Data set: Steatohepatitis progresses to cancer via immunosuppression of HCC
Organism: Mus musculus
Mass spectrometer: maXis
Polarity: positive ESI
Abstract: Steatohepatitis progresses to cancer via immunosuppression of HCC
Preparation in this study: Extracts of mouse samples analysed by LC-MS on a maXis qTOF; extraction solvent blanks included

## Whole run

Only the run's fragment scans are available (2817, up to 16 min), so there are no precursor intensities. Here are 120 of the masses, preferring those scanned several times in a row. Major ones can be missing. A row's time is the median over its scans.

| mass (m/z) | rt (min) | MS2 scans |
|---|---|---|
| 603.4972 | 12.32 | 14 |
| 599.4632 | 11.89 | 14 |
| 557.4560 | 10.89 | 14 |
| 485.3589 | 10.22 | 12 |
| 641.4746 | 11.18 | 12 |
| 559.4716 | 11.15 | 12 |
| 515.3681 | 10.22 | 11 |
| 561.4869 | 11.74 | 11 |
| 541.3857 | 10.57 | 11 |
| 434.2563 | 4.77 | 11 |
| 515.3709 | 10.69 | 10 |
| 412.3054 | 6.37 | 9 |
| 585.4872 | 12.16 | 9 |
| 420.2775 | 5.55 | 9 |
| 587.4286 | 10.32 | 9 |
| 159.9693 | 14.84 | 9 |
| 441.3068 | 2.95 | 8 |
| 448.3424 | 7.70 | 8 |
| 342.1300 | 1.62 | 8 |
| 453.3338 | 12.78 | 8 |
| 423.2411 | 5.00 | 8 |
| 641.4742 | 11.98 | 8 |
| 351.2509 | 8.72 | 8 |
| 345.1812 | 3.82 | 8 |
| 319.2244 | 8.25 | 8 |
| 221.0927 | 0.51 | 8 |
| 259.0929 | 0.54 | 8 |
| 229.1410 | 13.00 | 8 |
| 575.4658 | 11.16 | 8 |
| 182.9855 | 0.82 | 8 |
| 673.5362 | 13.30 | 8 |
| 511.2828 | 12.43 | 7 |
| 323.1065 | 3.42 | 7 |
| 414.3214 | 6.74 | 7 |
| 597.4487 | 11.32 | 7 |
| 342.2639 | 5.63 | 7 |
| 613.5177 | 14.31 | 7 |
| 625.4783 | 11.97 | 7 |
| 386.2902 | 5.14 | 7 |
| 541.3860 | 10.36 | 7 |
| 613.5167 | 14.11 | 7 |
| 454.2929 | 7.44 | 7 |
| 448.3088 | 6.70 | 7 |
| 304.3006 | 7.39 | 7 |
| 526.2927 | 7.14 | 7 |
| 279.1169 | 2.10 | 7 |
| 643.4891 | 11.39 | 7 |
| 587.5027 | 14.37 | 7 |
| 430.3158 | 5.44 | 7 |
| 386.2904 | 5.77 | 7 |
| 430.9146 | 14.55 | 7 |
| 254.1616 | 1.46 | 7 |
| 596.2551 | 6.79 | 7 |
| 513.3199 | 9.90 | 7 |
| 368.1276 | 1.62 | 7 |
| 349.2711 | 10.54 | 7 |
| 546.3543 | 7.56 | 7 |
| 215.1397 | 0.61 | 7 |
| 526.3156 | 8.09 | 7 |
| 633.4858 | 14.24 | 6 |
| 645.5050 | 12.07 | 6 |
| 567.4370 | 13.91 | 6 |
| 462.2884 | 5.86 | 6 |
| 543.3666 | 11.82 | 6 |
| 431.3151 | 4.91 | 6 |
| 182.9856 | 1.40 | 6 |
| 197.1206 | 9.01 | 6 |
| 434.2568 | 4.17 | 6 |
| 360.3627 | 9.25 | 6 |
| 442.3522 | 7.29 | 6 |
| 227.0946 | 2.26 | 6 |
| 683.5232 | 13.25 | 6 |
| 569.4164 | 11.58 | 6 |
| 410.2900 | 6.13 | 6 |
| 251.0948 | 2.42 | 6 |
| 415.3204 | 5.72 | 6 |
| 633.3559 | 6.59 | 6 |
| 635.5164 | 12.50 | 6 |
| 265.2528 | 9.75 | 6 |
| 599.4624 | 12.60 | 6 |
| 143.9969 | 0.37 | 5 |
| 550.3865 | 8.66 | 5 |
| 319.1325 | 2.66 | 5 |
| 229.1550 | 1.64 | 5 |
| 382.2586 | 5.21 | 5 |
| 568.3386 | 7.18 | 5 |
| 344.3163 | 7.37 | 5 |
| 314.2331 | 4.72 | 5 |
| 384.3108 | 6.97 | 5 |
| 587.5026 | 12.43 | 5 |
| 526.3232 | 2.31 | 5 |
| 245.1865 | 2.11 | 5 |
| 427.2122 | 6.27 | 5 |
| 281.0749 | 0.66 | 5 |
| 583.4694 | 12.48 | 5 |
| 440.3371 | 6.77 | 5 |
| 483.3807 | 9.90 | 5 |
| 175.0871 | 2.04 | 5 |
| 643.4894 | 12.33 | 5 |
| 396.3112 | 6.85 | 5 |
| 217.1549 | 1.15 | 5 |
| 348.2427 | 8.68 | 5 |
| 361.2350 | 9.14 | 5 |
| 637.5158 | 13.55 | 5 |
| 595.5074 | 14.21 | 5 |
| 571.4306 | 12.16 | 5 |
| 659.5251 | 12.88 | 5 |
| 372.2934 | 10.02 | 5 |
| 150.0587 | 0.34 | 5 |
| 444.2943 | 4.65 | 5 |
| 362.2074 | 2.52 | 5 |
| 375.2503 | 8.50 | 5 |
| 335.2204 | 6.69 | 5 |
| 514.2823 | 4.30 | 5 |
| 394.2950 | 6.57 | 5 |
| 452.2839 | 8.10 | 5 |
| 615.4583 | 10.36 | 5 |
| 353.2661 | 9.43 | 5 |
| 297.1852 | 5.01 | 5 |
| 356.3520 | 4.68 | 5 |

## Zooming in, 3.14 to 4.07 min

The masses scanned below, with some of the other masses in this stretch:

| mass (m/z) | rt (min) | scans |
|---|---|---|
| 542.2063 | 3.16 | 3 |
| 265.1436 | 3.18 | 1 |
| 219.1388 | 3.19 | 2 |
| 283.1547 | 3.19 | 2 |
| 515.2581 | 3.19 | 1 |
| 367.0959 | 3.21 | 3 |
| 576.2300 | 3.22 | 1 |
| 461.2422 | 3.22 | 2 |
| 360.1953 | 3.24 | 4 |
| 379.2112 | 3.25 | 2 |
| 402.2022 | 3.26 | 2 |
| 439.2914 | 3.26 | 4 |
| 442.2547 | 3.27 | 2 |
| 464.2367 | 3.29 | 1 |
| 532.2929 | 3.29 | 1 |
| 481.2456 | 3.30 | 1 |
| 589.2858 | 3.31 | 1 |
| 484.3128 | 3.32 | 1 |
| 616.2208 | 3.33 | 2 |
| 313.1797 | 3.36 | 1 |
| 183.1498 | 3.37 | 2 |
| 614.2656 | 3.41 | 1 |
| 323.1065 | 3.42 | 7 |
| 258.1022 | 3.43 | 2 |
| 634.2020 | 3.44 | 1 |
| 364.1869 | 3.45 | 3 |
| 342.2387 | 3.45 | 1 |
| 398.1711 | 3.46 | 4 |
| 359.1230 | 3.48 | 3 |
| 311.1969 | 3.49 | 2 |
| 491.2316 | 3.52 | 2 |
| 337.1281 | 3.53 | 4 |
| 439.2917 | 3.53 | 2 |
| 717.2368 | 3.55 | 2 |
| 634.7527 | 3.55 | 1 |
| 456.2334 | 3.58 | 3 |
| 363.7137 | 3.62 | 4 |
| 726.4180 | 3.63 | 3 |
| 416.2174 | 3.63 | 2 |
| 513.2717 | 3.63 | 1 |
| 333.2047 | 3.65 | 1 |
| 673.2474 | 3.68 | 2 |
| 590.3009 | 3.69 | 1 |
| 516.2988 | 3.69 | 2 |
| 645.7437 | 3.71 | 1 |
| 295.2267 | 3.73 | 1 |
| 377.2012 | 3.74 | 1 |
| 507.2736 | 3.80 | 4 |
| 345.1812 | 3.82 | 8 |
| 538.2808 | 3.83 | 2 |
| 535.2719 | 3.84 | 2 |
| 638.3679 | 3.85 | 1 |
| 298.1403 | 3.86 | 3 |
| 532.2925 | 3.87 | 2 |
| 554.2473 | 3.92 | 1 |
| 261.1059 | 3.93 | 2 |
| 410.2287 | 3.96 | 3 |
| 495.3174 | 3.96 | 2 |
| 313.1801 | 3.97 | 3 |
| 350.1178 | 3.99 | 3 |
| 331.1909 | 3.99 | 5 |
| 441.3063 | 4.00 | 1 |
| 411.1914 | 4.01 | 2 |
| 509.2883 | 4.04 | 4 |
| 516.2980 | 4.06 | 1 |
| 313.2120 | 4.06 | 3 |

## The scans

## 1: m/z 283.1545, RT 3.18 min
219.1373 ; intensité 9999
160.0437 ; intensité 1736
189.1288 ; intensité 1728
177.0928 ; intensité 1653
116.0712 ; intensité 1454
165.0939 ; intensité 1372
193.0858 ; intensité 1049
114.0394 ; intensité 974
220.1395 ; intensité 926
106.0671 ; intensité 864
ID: The ion is C15H23O5+. This scan alone may not settle the call.

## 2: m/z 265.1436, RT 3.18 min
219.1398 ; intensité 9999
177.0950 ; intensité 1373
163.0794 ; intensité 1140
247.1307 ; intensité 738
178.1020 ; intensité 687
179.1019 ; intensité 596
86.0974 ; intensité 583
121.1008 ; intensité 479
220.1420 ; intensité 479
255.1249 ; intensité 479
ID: Ion C15H21O4+, likely [M+H]+ of C15H20O4; structure open.

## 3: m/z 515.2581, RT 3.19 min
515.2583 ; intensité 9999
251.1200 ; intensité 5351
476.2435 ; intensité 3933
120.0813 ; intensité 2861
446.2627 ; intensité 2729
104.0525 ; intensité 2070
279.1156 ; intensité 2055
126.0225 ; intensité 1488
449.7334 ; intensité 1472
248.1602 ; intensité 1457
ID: Low-mass fragments fit 120.0813 C8H10N+.

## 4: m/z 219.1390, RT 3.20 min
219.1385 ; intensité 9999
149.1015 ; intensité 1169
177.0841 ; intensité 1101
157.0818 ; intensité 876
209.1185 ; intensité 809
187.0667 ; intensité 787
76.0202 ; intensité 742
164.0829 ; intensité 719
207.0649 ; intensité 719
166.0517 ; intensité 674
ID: Best ion formula, uncertain: C14H19O2+. This scan alone may not settle the call.

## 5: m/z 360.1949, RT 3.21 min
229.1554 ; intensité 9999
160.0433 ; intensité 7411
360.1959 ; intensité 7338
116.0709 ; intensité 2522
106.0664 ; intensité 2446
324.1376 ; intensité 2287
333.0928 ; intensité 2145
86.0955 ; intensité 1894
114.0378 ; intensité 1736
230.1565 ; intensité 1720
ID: Ion C16H30N3O4S+, likely [M+H]+ of C16H29N3O4S; structure open.
Structure candidates for C16H29N3O4S [M+H]+, most likely first: Met-Pro-Ile, CCC(C)C(NC(=O)C1CCCN1C(=O)C(N)CCSC)C(=O)O (14%) | CSCCC(N)C(=O)N1CCC(C(=O)NC(C(=O)O)C(C)C)CC1 (13%) | CSCCC(N)C(=O)NCC1CCC(C(=O)NC(C)C(=O)O)CC1 (11%) | Met-Pro-Leu, CSCCC(N)C(=O)N1CCCC1C(=O)NC(CC(C)C)C(=O)O (7%) | something else (55%)

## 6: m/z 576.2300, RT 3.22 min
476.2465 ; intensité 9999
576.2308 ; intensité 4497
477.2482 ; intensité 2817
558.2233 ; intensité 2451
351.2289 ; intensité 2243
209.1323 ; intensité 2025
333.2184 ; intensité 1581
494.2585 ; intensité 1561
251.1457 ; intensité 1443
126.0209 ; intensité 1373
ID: C25H32F2N9O3S+ fits the precursor's mass; [M+H]+ of C25H31F2N9O3S. Structure not assigned.

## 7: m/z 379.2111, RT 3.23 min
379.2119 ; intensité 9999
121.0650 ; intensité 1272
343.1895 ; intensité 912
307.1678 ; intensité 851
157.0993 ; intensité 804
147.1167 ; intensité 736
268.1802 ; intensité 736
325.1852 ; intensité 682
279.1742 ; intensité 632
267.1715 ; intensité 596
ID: Neutral losses: 2 H2O to 343.1895. Low-mass fragments fit 147.1167 C11H15+, 121.0650 C8H9O+.

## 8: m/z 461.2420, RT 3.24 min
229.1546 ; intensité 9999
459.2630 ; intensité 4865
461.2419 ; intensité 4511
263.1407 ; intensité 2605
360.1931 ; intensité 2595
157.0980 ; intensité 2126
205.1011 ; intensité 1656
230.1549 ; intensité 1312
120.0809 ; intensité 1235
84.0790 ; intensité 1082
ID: Ion C20H37N4O6S+, likely [M+H]+ of C20H36N4O6S; structure open. This scan alone may not settle the call.

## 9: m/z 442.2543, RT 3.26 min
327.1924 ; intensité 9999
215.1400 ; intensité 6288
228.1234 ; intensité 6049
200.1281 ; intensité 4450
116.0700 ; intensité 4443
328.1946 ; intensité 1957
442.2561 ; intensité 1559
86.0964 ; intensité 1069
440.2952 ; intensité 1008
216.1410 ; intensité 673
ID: Tentatively COC(=O)CCC(=O)NC(CC(C)C)C(=O)NC(C(=O)N1CCCC1C(=O)O)C(C)C or a related isomer (C21H35N3O7, [M+H]+). Class: Carboxylic acids and derivatives.
Structure candidates for C21H35N3O7 [M+H]+, most likely first: COC(=O)CCC(=O)NC(CC(C)C)C(=O)NC(C(=O)N1CCCC1C(=O)O)C(C)C (11%) | CC(C)CC(NC(=O)CCCC(=O)O)C(=O)NC(C(=O)N1CCCC1C(=O)O)C(C)C (in silico) (3%) | something else (86%)

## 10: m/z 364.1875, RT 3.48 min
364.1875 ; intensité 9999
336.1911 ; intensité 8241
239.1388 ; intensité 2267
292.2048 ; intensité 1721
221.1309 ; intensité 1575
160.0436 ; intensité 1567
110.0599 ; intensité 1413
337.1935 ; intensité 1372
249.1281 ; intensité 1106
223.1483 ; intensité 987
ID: The ion is C18H26N3O5+. This scan alone may not settle the call.

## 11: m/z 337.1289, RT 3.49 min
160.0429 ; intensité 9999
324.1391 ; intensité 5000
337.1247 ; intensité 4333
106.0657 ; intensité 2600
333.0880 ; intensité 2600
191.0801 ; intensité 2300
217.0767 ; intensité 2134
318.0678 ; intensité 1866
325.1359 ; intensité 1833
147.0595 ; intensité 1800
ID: Low-mass fragments fit 106.0657 C7H8N+.

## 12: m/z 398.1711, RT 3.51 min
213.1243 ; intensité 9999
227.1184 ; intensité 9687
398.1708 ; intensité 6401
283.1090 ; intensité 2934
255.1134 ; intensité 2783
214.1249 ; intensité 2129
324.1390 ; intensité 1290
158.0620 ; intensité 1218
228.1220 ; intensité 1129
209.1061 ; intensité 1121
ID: Ion C21H24N3O5+, likely [M+H]+ of C21H23N3O5; structure open.
Structure candidates for C21H23N3O5 [M+H]+, most likely first: O=C(Cc1c[nH]c2ccccc12)C(=O)N1CCCC1C(=O)N1CCCC1C(=O)O (in silico) (21%) | something else (79%)

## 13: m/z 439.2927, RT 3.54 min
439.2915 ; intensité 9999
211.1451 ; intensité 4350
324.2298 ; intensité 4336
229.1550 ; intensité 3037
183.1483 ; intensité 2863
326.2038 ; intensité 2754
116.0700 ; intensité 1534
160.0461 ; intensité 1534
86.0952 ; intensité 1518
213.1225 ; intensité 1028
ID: Ion C22H39N4O5+, likely [M+H]+ of C22H38N4O5; structure open. This scan alone may not settle the call.

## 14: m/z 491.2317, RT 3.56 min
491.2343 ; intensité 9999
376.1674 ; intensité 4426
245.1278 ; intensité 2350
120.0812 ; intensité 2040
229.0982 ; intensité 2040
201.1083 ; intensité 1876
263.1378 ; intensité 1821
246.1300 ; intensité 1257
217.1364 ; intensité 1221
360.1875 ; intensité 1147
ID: Best ion formula, uncertain: C24H35N4O5S+.

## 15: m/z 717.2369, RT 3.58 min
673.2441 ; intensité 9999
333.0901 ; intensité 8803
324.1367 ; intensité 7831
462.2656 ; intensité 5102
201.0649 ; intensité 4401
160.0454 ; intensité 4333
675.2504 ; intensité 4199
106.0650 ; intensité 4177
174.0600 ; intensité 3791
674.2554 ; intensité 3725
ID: Best ion formula, uncertain: C32H41N6O9S2+.
Structure candidates for C32H40N6O9S2 [M+H]+, most likely first: CC1(C)SC(CN(C(=O)O)C(=O)C(NC(=O)C(NC(=O)C(N)c2ccccc2)C2NC(C(=O)O)C(C)(C)S2)c2ccccc2)NC1C(=O)O (37%) | CC1(C)SC(C(NC(=O)C(NC(=O)C(NC(=O)C(N)c2ccccc2)C2NC(C(=O)O)C(C)(C)S2)c2ccccc2)C(=O)O)NC1C(=O)O (9%) | something else (54%)

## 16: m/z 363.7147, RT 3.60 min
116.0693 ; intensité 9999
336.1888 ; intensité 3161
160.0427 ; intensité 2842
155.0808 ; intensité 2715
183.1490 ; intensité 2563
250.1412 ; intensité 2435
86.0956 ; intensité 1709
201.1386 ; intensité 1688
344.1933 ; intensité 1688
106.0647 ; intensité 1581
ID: Low-mass fragments fit 106.0647 C7H8N+, 86.0956 C5H12N+.

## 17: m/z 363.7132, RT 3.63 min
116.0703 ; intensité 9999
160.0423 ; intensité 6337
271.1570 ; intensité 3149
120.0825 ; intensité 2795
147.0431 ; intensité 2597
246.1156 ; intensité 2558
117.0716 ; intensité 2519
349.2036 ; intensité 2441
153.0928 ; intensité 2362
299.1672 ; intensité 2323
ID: Low-mass fragments fit 116.0703 C5H10NO2+.

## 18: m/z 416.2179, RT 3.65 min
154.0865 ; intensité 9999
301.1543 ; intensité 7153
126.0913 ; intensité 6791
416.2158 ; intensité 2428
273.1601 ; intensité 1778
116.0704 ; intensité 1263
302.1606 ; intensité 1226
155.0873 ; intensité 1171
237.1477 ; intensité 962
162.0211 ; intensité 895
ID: Best ion formula, uncertain: C22H30N3O5+.

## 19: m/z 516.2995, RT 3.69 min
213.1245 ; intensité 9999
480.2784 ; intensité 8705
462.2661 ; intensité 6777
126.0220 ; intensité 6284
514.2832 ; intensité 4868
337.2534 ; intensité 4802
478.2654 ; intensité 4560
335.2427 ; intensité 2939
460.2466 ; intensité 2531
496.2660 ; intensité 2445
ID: The ion is C26H46NO7S+. Class: Steroids and steroid derivatives.

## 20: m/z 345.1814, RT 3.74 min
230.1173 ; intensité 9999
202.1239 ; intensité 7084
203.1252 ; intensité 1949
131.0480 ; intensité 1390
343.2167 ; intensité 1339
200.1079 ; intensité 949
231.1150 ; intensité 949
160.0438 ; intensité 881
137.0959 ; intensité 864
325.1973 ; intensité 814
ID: Ion C19H25N2O4+, likely [M+H]+ of C19H24N2O4; structure open.

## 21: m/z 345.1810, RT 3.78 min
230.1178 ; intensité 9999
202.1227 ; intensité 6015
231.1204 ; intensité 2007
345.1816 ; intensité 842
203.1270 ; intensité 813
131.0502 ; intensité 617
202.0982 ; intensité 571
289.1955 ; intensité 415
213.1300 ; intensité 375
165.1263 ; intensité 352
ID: Ion C19H25N2O4+, likely [M+H]+ of C19H24N2O4; structure open.
Structure candidates for C19H24N2O4 [M+H]+, most likely first: CC(C)C(NC(=O)C=Cc1ccccc1)C(=O)N1CCCC1C(=O)O (16%) | O=C(O)C1CCCN1C(=O)C1CCCN1C(=O)CCc1ccccc1 (in silico) (7%) | something else (77%)

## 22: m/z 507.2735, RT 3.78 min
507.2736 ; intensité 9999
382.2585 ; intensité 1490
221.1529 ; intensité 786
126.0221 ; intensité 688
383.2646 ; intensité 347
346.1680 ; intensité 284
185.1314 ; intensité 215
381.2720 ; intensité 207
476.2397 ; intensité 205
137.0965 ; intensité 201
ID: Best ion formula, uncertain: C23H43N2O8S+.
Structure candidates for C23H42N2O8S [M+H]+, most likely first: C[N+](C)(C)CC(CC(=O)[O-])OC(=O)CCCCCCCC=CCCCC(=O)NCCS(=O)(=O)O (in silico) (19%) | something else (81%)

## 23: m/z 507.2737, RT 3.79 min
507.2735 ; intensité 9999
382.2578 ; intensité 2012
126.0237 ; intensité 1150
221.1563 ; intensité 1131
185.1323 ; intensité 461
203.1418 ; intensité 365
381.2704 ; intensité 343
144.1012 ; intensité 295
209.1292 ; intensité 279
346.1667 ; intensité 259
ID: Best ion formula, uncertain: C23H43N2O8S+.
Structure candidates for C23H42N2O8S [M+H]+, most likely first: C[N+](C)(C)CC(CC(=O)[O-])OC(=O)CCCCCCCC=CCCCC(=O)NCCS(=O)(=O)O (in silico) (19%) | something else (81%)

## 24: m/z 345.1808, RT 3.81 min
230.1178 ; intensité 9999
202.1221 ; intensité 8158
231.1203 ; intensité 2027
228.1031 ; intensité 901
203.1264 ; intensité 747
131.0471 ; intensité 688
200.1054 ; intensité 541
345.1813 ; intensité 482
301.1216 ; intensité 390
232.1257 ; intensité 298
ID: Ion C19H25N2O4+, likely [M+H]+ of C19H24N2O4; structure open.
Structure candidates for C19H24N2O4 [M+H]+, most likely first: CC(C)C(NC(=O)C=Cc1ccccc1)C(=O)N1CCCC1C(=O)O (16%) | O=C(O)C1CCCN1C(=O)C1CCCN1C(=O)CCc1ccccc1 (in silico) (7%) | something else (77%)

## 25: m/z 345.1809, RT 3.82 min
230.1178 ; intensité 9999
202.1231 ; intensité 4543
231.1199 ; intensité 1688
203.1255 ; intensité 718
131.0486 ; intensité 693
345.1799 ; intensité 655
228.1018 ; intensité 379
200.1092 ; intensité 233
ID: Ion C19H25N2O4+, likely [M+H]+ of C19H24N2O4; structure open.
Structure candidates for C19H24N2O4 [M+H]+, most likely first: CC(C)C(NC(=O)C=Cc1ccccc1)C(=O)N1CCCC1C(=O)O (16%) | O=C(O)C1CCCN1C(=O)C1CCCN1C(=O)CCc1ccccc1 (in silico) (7%) | something else (77%)

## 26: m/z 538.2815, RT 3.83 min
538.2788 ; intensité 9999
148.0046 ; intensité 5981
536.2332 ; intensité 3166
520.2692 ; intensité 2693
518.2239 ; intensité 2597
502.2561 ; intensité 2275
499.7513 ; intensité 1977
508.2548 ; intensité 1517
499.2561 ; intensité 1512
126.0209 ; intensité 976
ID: Ion C26H45NNaO7S+, likely [M+Na]+ of C26H45NO7S; structure open.

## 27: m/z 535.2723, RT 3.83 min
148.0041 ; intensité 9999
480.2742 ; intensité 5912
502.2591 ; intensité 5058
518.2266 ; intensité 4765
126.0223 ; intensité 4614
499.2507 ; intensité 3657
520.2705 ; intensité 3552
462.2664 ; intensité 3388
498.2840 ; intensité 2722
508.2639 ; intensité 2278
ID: Neutral losses: 2 H2O to 499.2507.

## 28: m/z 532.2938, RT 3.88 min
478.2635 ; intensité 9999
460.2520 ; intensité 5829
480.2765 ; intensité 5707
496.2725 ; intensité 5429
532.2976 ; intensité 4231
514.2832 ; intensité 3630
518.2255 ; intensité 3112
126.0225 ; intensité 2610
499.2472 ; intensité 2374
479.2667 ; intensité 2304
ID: Ion C26H46NO8S+, likely [M+H]+ of C26H45NO8S; structure open. Class: Steroids and steroid derivatives. This scan alone may not settle the call.
Structure candidates for C26H45NO8S [M+H]+, most likely first: CC(CCC(=O)NCCS(=O)(=O)O)C1CCC2C3C(O)CC4C(O)C(O)CCC4(C)C3CC(O)C12C (13%) | CC(CCC(=O)NCCS(=O)(=O)O)C1CCC2(O)C3C(O)CC4CC(O)CC(O)C4(C)C3CCC12C (7%) | CCC12CCC(O)CC1C(O)C(O)C1C3CCC(C(C)CCC(=O)NCCS(=O)(=O)O)C3C(O)CC12 (4%) | something else (76%)

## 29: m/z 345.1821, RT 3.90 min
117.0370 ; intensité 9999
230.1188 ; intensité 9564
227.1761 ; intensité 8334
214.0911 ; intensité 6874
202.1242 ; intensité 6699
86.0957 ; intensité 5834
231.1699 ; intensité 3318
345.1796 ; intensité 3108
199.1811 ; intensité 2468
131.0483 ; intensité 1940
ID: Best ion formula, uncertain: C19H25N2O4+. This scan alone may not settle the call.

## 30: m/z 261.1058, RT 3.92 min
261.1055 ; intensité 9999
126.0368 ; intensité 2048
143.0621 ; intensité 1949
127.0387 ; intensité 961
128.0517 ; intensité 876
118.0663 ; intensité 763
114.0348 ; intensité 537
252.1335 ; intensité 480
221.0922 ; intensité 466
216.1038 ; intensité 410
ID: Best ion formula, uncertain: C14H17N2OS+.

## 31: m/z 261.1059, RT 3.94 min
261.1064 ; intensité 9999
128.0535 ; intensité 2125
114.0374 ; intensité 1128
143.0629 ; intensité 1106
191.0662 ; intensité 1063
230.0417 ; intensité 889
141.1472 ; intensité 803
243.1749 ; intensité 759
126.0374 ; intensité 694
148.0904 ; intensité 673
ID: Ranked ion formulas (unconfirmed): C14H17N2OS+ 0.34.

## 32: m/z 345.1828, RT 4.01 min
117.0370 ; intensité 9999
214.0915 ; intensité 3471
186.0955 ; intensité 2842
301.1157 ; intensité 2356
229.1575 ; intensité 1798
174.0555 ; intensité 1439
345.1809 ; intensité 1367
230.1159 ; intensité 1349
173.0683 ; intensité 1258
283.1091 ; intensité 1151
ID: Best ion formula, uncertain: C19H25N2O4+. This scan alone may not settle the call. Much of the strong signal is not assigned to this ion.

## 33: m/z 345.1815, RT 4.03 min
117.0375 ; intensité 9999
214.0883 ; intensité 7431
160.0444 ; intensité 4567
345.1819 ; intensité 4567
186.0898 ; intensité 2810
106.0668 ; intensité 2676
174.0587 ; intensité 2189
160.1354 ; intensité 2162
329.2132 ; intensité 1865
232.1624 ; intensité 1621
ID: Best ion formula, uncertain: C19H25N2O4+. This scan alone may not settle the call. Much of the strong signal is not assigned to this ion.

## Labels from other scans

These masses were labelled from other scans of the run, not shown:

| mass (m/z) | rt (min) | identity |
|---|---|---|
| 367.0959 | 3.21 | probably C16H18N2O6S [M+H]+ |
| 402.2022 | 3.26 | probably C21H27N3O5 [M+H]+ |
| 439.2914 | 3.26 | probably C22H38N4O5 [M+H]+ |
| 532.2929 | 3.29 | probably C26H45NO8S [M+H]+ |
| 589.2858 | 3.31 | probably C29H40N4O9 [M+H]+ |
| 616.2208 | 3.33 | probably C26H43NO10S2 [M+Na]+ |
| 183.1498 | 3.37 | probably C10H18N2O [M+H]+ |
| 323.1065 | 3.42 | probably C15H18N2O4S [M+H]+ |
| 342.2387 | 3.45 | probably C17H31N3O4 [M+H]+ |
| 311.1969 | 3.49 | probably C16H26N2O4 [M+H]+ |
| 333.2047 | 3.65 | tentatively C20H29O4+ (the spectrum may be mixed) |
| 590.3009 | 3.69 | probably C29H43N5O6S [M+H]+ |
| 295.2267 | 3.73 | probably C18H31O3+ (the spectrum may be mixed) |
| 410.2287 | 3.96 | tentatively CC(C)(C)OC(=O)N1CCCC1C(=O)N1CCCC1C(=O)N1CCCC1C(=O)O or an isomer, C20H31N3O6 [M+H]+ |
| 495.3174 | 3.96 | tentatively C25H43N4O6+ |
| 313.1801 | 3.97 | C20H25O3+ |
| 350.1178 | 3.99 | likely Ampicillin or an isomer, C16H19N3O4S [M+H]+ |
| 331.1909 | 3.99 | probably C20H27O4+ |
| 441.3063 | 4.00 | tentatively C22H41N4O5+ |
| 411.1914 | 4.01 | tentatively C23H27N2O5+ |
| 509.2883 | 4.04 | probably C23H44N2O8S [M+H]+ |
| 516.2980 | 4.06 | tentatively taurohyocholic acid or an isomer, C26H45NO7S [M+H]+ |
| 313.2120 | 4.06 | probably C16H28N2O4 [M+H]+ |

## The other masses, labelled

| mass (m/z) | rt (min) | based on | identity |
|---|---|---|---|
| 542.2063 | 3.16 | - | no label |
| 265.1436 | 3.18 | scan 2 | probably C15H20O4 [M+H]+ |
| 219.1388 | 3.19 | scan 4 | tentatively C14H19O2+ |
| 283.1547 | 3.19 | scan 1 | probably C15H23O5+ |
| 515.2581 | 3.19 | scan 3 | no label |
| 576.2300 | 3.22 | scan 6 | probably C25H31F2N9O3S [M+H]+ |
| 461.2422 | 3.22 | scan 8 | probably C20H36N4O6S [M+H]+ |
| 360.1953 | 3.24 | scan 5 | probably C16H29N3O4S [M+H]+ |
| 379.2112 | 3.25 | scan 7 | no label |
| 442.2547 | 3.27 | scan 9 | tentatively COC(=O)CCC(=O)NC(CC(C)C)C(=O)NC(C(=O)N1CCCC1C(=O)O)C(C)C or an isomer, C21H35N3O7 [M+H]+ |
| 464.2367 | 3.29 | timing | probably [M+Na]+ of the molecule that gives 442.2547 (C21H35N3O7) |
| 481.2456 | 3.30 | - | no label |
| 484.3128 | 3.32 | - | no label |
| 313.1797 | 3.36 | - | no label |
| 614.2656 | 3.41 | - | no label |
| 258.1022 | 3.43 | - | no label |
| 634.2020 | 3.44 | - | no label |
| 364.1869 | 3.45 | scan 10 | probably C18H26N3O5+ |
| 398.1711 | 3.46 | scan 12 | probably C21H23N3O5 [M+H]+ |
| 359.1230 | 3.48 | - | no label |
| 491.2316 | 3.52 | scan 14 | tentatively C24H35N4O5S+ |
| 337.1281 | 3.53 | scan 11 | no label |
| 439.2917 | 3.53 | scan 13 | probably C22H38N4O5 [M+H]+ |
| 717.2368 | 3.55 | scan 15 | tentatively C32H41N6O9S2+ |
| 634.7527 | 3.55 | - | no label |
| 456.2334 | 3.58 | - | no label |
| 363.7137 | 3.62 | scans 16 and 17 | no label |
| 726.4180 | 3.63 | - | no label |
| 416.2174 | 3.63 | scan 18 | tentatively C22H30N3O5+ |
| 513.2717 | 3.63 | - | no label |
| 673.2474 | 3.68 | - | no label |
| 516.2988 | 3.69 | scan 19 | C26H46NO7S+ |
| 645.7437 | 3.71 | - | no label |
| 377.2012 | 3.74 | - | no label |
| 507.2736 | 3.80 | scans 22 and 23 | tentatively C23H43N2O8S+ |
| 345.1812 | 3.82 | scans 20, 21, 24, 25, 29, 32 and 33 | probably C19H24N2O4 [M+H]+ |
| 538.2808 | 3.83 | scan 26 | probably C26H45NO7S [M+Na]+ |
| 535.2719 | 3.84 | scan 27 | no label |
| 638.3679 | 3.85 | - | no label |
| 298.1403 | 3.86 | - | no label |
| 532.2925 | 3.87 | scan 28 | probably C26H45NO8S [M+H]+ |
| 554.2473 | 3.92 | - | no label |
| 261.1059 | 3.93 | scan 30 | tentatively C14H17N2OS+ |

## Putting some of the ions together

- At 3.27 min, 2 masses probably come from one molecule, tentatively COC(=O)CCC(=O)NC(CC(C)C)C(=O)NC(C(=O)N1CCCC1C(=O)O)C(C)C or an isomer (C21H35N3O7): 442.2547 [M+H]+ and 464.2367 [M+Na]+.